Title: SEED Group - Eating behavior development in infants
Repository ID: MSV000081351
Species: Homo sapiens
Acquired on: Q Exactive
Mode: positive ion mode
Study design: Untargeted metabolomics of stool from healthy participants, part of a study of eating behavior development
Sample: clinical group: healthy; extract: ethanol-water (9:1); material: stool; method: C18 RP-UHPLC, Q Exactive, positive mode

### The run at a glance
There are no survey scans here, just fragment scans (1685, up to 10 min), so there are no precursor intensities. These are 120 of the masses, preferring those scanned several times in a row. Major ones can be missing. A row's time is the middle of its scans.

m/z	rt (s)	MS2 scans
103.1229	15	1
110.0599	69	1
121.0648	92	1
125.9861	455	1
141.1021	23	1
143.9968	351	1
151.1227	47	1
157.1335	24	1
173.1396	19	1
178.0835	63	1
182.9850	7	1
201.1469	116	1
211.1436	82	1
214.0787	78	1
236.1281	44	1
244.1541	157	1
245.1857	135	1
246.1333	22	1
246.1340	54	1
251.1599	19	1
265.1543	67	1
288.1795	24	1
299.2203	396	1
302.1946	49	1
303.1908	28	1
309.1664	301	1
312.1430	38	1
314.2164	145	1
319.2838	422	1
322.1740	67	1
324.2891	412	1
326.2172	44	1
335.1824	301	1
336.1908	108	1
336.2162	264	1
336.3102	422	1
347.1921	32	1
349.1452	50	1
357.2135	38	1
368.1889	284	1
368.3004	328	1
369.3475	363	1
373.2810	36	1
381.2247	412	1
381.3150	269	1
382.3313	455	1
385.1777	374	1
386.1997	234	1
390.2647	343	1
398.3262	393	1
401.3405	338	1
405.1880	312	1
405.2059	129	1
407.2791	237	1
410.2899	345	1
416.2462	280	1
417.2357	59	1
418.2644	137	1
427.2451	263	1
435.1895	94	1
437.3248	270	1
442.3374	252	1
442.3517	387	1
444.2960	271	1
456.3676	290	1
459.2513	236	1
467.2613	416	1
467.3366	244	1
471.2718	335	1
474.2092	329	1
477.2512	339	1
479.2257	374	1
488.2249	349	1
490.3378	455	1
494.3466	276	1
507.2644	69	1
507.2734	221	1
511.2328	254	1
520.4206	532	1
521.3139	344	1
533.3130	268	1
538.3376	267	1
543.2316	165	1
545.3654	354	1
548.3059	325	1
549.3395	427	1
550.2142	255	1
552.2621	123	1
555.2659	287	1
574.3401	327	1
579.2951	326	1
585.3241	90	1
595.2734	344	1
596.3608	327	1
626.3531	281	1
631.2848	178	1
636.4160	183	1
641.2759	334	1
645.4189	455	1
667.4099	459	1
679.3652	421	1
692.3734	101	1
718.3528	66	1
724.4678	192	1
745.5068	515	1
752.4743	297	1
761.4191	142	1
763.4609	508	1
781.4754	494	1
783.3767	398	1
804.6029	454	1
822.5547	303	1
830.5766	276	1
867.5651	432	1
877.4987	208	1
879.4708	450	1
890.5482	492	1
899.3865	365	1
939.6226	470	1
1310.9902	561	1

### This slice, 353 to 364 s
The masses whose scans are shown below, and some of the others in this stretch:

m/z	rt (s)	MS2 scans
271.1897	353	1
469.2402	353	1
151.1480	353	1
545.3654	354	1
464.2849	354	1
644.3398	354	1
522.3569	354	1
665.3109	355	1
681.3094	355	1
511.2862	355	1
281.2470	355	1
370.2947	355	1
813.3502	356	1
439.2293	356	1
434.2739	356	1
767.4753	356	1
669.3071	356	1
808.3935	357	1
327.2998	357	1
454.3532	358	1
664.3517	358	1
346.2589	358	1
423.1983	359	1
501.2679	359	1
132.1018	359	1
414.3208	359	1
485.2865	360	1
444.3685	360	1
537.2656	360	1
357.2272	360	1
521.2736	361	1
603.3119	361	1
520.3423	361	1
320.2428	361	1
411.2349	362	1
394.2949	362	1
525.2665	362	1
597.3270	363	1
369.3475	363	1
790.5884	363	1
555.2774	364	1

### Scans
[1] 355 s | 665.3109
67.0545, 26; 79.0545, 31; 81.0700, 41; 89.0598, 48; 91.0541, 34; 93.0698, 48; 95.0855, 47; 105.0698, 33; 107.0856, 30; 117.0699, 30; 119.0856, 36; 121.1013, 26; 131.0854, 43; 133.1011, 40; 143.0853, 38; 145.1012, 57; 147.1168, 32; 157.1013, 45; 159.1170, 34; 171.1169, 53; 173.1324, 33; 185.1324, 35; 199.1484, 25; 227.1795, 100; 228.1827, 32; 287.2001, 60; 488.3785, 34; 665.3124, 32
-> Small ions: 173.1324 C13H17+, 171.1169 C13H15+, 159.1170 C12H15+, 157.1013 C12H13+, 147.1168 C11H15+, 145.1012 C11H13+, 143.0853 C11H11+, 133.1011 C10H13+, 131.0854 C10H11+, 119.0856 C9H11+, 117.0699 C9H9+, 107.0856 C8H11+, 105.0698 C8H9+, 95.0855 C7H11+, 93.0698 C7H9+, 91.0541 C7H7+, 89.0598 C4H9O2+, 81.0700 C6H9+, 79.0545 C6H7+, 67.0545 C5H7+. Often a marker: 91.0541 (benzyl or tropylium), 89.0598 (polyethylene glycol unit); isomers are possible. No confident formula. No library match.

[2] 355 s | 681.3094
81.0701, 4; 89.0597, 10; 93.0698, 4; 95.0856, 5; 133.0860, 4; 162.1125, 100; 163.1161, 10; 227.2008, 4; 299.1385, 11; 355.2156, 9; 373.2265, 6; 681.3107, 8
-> Small ions: 162.1125 C7H16NO3+, 89.0597 C4H9O2+. No confident formula. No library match.

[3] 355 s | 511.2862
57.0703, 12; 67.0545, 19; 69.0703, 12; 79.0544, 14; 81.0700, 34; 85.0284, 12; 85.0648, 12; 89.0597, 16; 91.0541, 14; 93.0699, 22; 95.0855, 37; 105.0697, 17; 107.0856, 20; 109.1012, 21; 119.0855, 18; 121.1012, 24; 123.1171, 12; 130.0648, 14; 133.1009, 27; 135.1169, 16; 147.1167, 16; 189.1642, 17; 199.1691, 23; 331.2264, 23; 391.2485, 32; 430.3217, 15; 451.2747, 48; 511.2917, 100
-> Small ions: 147.1167 C11H15+, 135.1169 C10H15+, 133.1009 C10H13+, 130.0648 C9H8N+, 123.1171 C9H15+, 119.0855 C9H11+, 109.1012 C8H13+, 107.0856 C8H11+, 105.0697 C8H9+, 95.0855 C7H11+, 93.0699 C7H9+, 91.0541 C7H7+, 89.0597 C4H9O2+, 85.0648 C5H9O+, 85.0284 C4H5O2+, 81.0700 C6H9+, 79.0544 C6H7+, 69.0703 C5H9+, 67.0545 C5H7+, 57.0703 C4H9+. Often a marker: 130.0648 (indole methylene), 91.0541 (benzyl or tropylium), 89.0597 (polyethylene glycol unit); isomers are possible. No confident formula. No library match.

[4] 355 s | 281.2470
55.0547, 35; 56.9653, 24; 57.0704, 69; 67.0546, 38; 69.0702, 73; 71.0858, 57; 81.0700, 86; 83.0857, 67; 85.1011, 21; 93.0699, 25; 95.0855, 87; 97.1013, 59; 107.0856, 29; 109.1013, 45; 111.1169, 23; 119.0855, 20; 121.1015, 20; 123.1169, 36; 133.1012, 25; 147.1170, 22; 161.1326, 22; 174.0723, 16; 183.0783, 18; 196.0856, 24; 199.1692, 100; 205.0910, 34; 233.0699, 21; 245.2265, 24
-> Ion formula C18H33O2+; adduct and structure open. Estimated probability 1.00. Class: Fatty Acyls.
Assigned peaks: 245.2265 = C18H29+ (loss of 2 H2O); 199.1692 = C12H23O2+ (loss of C6H10); 147.1170 = C11H15+; 133.1012 = C10H13+; 123.1169 = C9H15+; 119.0855 = C9H11+; 111.1169 = C8H15+; 109.1013 = C8H13+; 107.0856 = C8H11+; 97.1013 = C7H13+; 95.0855 = C7H11+; 93.0699 = C7H9+; 85.1011 = C6H13+; 83.0857 = C6H11+; 81.0700 = C6H9+; 71.0858 = C5H11+; 69.0702 = C5H9+; 67.0546 = C5H7+; 57.0704 = C4H9+; 55.0547 = C4H7+

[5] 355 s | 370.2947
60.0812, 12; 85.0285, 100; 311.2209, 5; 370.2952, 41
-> Lipid: CAR 14:1 (C21H39NO4, [M+H]+).
Assigned peaks: 370.2952 = C21H40NO4+ (precursor); 311.2209 = C18H31O4+ (loss of C3H9N); 85.0285 = C4H5O2+; 60.0812 = C3H10N+

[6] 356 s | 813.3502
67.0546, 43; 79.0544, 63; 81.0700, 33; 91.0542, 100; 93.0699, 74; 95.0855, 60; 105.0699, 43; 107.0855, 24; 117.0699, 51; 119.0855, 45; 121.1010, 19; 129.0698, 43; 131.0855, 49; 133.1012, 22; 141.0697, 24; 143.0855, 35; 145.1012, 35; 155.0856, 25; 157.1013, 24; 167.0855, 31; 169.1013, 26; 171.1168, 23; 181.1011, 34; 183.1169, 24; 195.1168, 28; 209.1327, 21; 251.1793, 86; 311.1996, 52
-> Small ions: 171.1168 C13H15+, 169.1013 C13H13+, 157.1013 C12H13+, 155.0856 C12H11+, 145.1012 C11H13+, 143.0855 C11H11+, 141.0697 C11H9+, 133.1012 C10H13+, 131.0855 C10H11+, 129.0698 C10H9+, 119.0855 C9H11+, 117.0699 C9H9+, 107.0855 C8H11+, 105.0699 C8H9+, 95.0855 C7H11+, 93.0699 C7H9+, 91.0542 C7H7+, 81.0700 C6H9+, 79.0544 C6H7+, 67.0546 C5H7+. Often a marker: 91.0542 (benzyl or tropylium); isomers are possible. No confident formula. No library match.

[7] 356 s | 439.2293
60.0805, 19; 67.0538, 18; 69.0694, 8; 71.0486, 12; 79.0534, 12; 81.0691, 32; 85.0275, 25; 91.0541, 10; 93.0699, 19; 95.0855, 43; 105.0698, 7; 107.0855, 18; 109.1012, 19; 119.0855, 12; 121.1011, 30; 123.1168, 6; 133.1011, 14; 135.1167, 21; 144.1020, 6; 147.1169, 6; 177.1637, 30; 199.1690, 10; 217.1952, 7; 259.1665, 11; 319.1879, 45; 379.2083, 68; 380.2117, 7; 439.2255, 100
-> Mass differences fit C2H4O2 to 379.2083, C6H12O6 to 259.1665. Small ions: 147.1169 C11H15+, 144.1020 C7H14NO2+, 135.1167 C10H15+, 133.1011 C10H13+, 123.1168 C9H15+, 119.0855 C9H11+, 109.1012 C8H13+, 107.0855 C8H11+, 105.0698 C8H9+, 95.0855 C7H11+, 93.0699 C7H9+, 91.0541 C7H7+, 69.0694 C5H9+, 67.0538 C5H7+, 60.0805 C3H10N+. No confident formula. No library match.

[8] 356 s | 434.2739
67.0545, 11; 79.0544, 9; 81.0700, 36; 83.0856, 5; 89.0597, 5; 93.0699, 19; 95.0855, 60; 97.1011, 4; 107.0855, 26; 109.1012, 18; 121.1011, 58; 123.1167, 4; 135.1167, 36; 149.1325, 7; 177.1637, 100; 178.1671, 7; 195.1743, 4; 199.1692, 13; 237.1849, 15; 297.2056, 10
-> Likely formula C21H36O8 ([M+NH4]+, ion C21H40NO8+). Estimated probability 1.00. Class: Carboxylic acids and derivatives.
Assigned peaks: 297.2056 = C17H29O4+; 237.1849 = C15H25O2+; 199.1692 = C12H23O2+; 195.1743 = C13H23O+; 177.1637 = C13H21+; 149.1325 = C11H17+; 135.1167 = C10H15+; 123.1167 = C9H15+; 109.1012 = C8H13+; 107.0855 = C8H11+; 97.1011 = C7H13+; 95.0855 = C7H11+; 93.0699 = C7H9+; 89.0597 = C4H9O2+; 83.0856 = C6H11+; 81.0700 = C6H9+; 79.0544 = C6H7+; 67.0545 = C5H7+

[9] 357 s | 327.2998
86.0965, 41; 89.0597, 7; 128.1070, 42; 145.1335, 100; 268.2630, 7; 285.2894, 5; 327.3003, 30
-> Likely formula C19H38N2O2 ([M+H]+, ion C19H39N2O2+). Estimated probability 0.98. Class: Carboximidic acids and derivatives.
Structure candidates for C19H38N2O2 [M+H]+, most likely first: 0.20 CCCCCCCCCCCC(=O)NCCCCCNC(C)=O (in silico); 0.80 other
Assigned peaks: 327.3003 = C19H39N2O2+ (precursor); 285.2894 = C17H37N2O+ (loss of C2H2O); 268.2630 = C17H34NO+ (loss of C2H5NO); 145.1335 = C7H17N2O+; 128.1070 = C7H14NO+; 86.0965 = C5H12N+

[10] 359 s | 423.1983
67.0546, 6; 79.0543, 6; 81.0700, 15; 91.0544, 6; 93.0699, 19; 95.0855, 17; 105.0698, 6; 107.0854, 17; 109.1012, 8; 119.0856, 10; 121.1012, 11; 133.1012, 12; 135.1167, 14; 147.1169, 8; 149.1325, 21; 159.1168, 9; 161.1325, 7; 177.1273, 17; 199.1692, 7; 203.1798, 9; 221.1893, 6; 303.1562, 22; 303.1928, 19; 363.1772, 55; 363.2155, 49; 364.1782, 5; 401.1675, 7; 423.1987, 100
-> Likely formula C20H32O8 ([M+Na]+, ion C20H32NaO8+). Estimated probability 0.96.
Assigned peaks: 423.1987 = C20H32NaO8+ (precursor); 363.1772 = C18H28NaO6+ (loss of C2H4O2); 303.1928 = C17H28NaO3+; 303.1562 = C16H24NaO4+; 221.1893 = C15H25O+; 203.1798 = C15H23+; 199.1692 = C12H23O2+; 177.1273 = C12H17O+; 161.1325 = C12H17+; 159.1168 = C12H15+; 149.1325 = C11H17+; 147.1169 = C11H15+; 135.1167 = C10H15+; 133.1012 = C10H13+; 119.0856 = C9H11+; 109.1012 = C8H13+; 107.0854 = C8H11+; 105.0698 = C8H9+; 95.0855 = C7H11+; 93.0699 = C7H9+; 91.0544 = C7H7+; 81.0700 = C6H9+; 79.0543 = C6H7+; 67.0546 = C5H7+

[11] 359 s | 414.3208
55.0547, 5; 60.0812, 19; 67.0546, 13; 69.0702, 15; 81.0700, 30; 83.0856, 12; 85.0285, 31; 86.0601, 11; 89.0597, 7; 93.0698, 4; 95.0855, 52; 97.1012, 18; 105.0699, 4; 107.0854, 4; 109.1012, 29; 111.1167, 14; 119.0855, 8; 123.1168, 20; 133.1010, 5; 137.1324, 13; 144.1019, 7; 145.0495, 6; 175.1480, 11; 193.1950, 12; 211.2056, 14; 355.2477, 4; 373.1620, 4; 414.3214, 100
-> [M+H]+ of CAR 16:1;O, C23H43NO5 (rule-based lipid annotation).
Assigned peaks: 414.3214 = C23H44NO5+ (precursor); 355.2477 = C20H35O5+ (loss of C3H9N); 211.2056 = C14H27O+; 193.1950 = C14H25+; 175.1480 = C13H19+; 145.0495 = C6H9O4+; 144.1019 = C7H14NO2+; 137.1324 = C10H17+; 133.1010 = C10H13+; 123.1168 = C9H15+; 119.0855 = C9H11+; 111.1167 = C8H15+; 109.1012 = C8H13+; 107.0854 = C8H11+; 105.0699 = C8H9+; 97.1012 = C7H13+; 95.0855 = C7H11+; 93.0698 = C7H9+; 86.0601 = C4H8NO+; 85.0285 = C4H5O2+; 83.0856 = C6H11+; 81.0700 = C6H9+; 69.0702 = C5H9+; 67.0546 = C5H7+; 60.0812 = C3H10N+; 55.0547 = C4H7+

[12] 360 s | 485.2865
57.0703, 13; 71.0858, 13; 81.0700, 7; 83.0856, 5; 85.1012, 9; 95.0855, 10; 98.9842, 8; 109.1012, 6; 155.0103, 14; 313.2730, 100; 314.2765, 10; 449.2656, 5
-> C22H45O9P, [M+H]+: LPG 16:0 or an isomer (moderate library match). The spectrum gives chain length, not branching or attachment site. Belongs to lysophosphatidylglycerol.
Assigned peaks: 449.2656 = C22H42O7P+ (loss of 2 H2O); 313.2730 = C19H37O3+; 155.0103 = C3H8O5P+; 109.1012 = C8H13+

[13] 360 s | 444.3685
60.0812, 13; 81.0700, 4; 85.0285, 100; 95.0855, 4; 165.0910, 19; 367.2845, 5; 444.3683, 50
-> Lipid: CAR 18:0;O (C25H49NO5, [M+H]+). Only the carbons, unsaturation and extra oxygens of the chain are known.
Assigned peaks: 444.3683 = C25H50NO5+ (precursor); 367.2845 = C22H39O4+; 165.0910 = C10H13O2+; 95.0855 = C7H11+; 85.0285 = C4H5O2+; 81.0700 = C6H9+; 60.0812 = C3H10N+

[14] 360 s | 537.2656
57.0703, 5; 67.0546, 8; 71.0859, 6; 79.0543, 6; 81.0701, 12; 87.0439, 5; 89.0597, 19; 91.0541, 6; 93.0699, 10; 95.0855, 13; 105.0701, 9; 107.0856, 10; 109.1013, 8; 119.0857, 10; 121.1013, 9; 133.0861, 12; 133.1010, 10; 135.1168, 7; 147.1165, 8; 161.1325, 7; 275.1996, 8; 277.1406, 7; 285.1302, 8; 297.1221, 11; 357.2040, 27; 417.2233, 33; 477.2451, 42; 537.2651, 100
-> Likely formula C26H42O10 ([M+Na]+, ion C26H42NaO10+). Estimated probability 0.96.
Assigned peaks: 537.2651 = C26H42NaO10+ (precursor); 477.2451 = C24H38NaO8+ (loss of C2H4O2); 417.2233 = C22H34NaO6+; 357.2040 = C20H30NaO4+; 285.1302 = C12H22NaO6+; 277.1406 = C14H22NaO4+; 275.1996 = C18H27O2+; 161.1325 = C12H17+; 147.1165 = C11H15+; 135.1168 = C10H15+; 133.1010 = C10H13+; 133.0861 = C6H13O3+; 119.0857 = C9H11+; 109.1013 = C8H13+; 107.0856 = C8H11+; 105.0701 = C8H9+; 95.0855 = C7H11+; 93.0699 = C7H9+; 91.0541 = C7H7+; 89.0597 = C4H9O2+; 87.0439 = C4H7O2+; 81.0701 = C6H9+; 79.0543 = C6H7+; 71.0859 = C5H11+; 67.0546 = C5H7+; 57.0703 = C4H9+

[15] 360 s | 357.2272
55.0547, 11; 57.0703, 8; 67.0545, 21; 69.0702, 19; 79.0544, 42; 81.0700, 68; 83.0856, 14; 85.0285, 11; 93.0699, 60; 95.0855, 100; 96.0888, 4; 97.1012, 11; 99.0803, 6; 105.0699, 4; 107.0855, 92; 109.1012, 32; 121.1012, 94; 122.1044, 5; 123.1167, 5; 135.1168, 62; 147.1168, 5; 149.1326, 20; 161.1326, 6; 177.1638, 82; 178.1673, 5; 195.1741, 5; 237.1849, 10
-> Likely formula C19H32O6 ([M+H]+, ion C19H33O6+). Estimated probability 0.98.
Assigned peaks: 237.1849 = C15H25O2+; 195.1741 = C13H23O+; 177.1638 = C13H21+; 161.1326 = C12H17+; 149.1326 = C11H17+; 147.1168 = C11H15+; 135.1168 = C10H15+; 123.1167 = C9H15+; 109.1012 = C8H13+; 107.0855 = C8H11+; 105.0699 = C8H9+; 99.0803 = C6H11O+; 97.1012 = C7H13+; 95.0855 = C7H11+; 93.0699 = C7H9+; 85.0285 = C4H5O2+; 83.0856 = C6H11+; 81.0700 = C6H9+; 79.0544 = C6H7+; 69.0702 = C5H9+; 67.0545 = C5H7+; 57.0703 = C4H9+; 55.0547 = C4H7+

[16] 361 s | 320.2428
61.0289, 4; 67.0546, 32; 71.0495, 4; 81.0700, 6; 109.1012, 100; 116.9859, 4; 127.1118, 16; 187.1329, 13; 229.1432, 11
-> Likely formula C16H30O5 ([M+NH4]+, ion C16H34NO5+). Estimated probability 0.98.
Assigned peaks: 187.1329 = C10H19O3+; 127.1118 = C8H15O+; 109.1012 = C8H13+; 81.0700 = C6H9+; 71.0495 = C4H7O+; 67.0546 = C5H7+; 61.0289 = C2H5O2+

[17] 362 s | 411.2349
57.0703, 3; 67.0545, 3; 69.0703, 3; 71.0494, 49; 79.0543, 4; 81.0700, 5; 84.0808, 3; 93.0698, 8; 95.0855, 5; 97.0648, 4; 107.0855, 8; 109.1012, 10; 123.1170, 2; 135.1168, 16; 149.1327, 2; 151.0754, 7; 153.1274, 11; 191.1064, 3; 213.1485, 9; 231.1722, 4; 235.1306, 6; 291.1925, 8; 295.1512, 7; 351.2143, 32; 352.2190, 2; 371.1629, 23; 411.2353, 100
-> Likely formula C20H36O7 ([M+Na]+, ion C20H36NaO7+). Estimated probability 0.96.
Assigned peaks: 411.2353 = C20H36NaO7+ (precursor); 351.2143 = C18H32NaO5+ (loss of C2H4O2); 295.1512 = C14H24NaO5+; 291.1925 = C16H28NaO3+; 235.1306 = C12H20NaO3+; 231.1722 = C14H24NaO+; 213.1485 = C12H21O3+; 191.1064 = C12H15O2+; 153.1274 = C10H17O+; 151.0754 = C9H11O2+; 149.1327 = C11H17+; 135.1168 = C10H15+; 123.1170 = C9H15+; 109.1012 = C8H13+; 107.0855 = C8H11+; 97.0648 = C6H9O+; 95.0855 = C7H11+; 93.0698 = C7H9+; 81.0700 = C6H9+; 79.0543 = C6H7+; 71.0494 = C4H7O+; 69.0703 = C5H9+; 67.0545 = C5H7+; 57.0703 = C4H9+

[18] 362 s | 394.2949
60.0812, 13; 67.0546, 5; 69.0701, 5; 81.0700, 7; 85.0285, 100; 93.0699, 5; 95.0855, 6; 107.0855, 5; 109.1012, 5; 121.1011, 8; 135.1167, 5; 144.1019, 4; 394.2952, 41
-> Lipid: CAR 16:3 (C23H39NO4, [M+H]+).
Assigned peaks: 394.2952 = C23H40NO4+ (precursor); 144.1019 = C7H14NO2+; 135.1167 = C10H15+; 109.1012 = C8H13+; 107.0855 = C8H11+; 95.0855 = C7H11+; 93.0699 = C7H9+; 85.0285 = C4H5O2+; 81.0700 = C6H9+; 69.0701 = C5H9+; 67.0546 = C5H7+; 60.0812 = C3H10N+

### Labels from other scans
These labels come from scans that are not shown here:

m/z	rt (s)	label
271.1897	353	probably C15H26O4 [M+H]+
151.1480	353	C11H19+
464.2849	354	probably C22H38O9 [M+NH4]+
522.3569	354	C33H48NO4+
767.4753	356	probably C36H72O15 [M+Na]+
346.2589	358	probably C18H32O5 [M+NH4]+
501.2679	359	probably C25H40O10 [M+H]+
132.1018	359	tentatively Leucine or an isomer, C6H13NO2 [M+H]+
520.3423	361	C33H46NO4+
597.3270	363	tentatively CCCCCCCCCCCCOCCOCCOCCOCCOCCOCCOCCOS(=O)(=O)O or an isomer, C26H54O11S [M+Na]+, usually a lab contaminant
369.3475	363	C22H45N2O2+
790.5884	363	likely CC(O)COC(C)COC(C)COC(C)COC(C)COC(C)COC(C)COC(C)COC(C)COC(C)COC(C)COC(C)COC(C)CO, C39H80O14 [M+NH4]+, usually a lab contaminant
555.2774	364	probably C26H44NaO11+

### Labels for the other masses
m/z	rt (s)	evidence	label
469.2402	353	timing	probably [M+Na]+ of the molecule that gives 464.2849 (C22H38O9)
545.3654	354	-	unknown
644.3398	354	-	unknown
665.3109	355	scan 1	unknown
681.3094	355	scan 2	unknown
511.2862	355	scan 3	unknown
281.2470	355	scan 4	C18H33O2+
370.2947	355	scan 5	CAR 14:1, C21H39NO4 [M+H]+
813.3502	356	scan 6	unknown
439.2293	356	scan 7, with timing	probably [M+Na]+ of the molecule that gives 434.2739 (C21H36O8)
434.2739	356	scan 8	probably C21H36O8 [M+NH4]+
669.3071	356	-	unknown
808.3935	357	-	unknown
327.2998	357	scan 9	probably C19H38N2O2 [M+H]+
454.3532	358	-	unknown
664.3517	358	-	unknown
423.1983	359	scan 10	probably C20H32O8 [M+Na]+
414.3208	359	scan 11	CAR 16:1;O, C23H43NO5 [M+H]+
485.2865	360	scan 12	tentatively LPG 16:0 or an isomer, C22H45O9P [M+H]+
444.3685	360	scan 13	CAR 18:0;O, C25H49NO5 [M+H]+
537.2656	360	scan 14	probably C26H42O10 [M+Na]+
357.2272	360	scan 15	probably C19H32O6 [M+H]+
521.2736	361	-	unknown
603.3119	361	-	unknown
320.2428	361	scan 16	probably C16H30O5 [M+NH4]+
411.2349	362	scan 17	probably C20H36O7 [M+Na]+
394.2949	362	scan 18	CAR 16:3, C23H39NO4 [M+H]+
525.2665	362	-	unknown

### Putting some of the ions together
- At 354 s, 2 masses probably come from one molecule, C22H38O9: 464.2849 [M+NH4]+ and 469.2402 [M+Na]+.
- At 356 s, 2 masses probably come from one molecule, C21H36O8: 434.2739 [M+NH4]+ and 439.2293 [M+Na]+.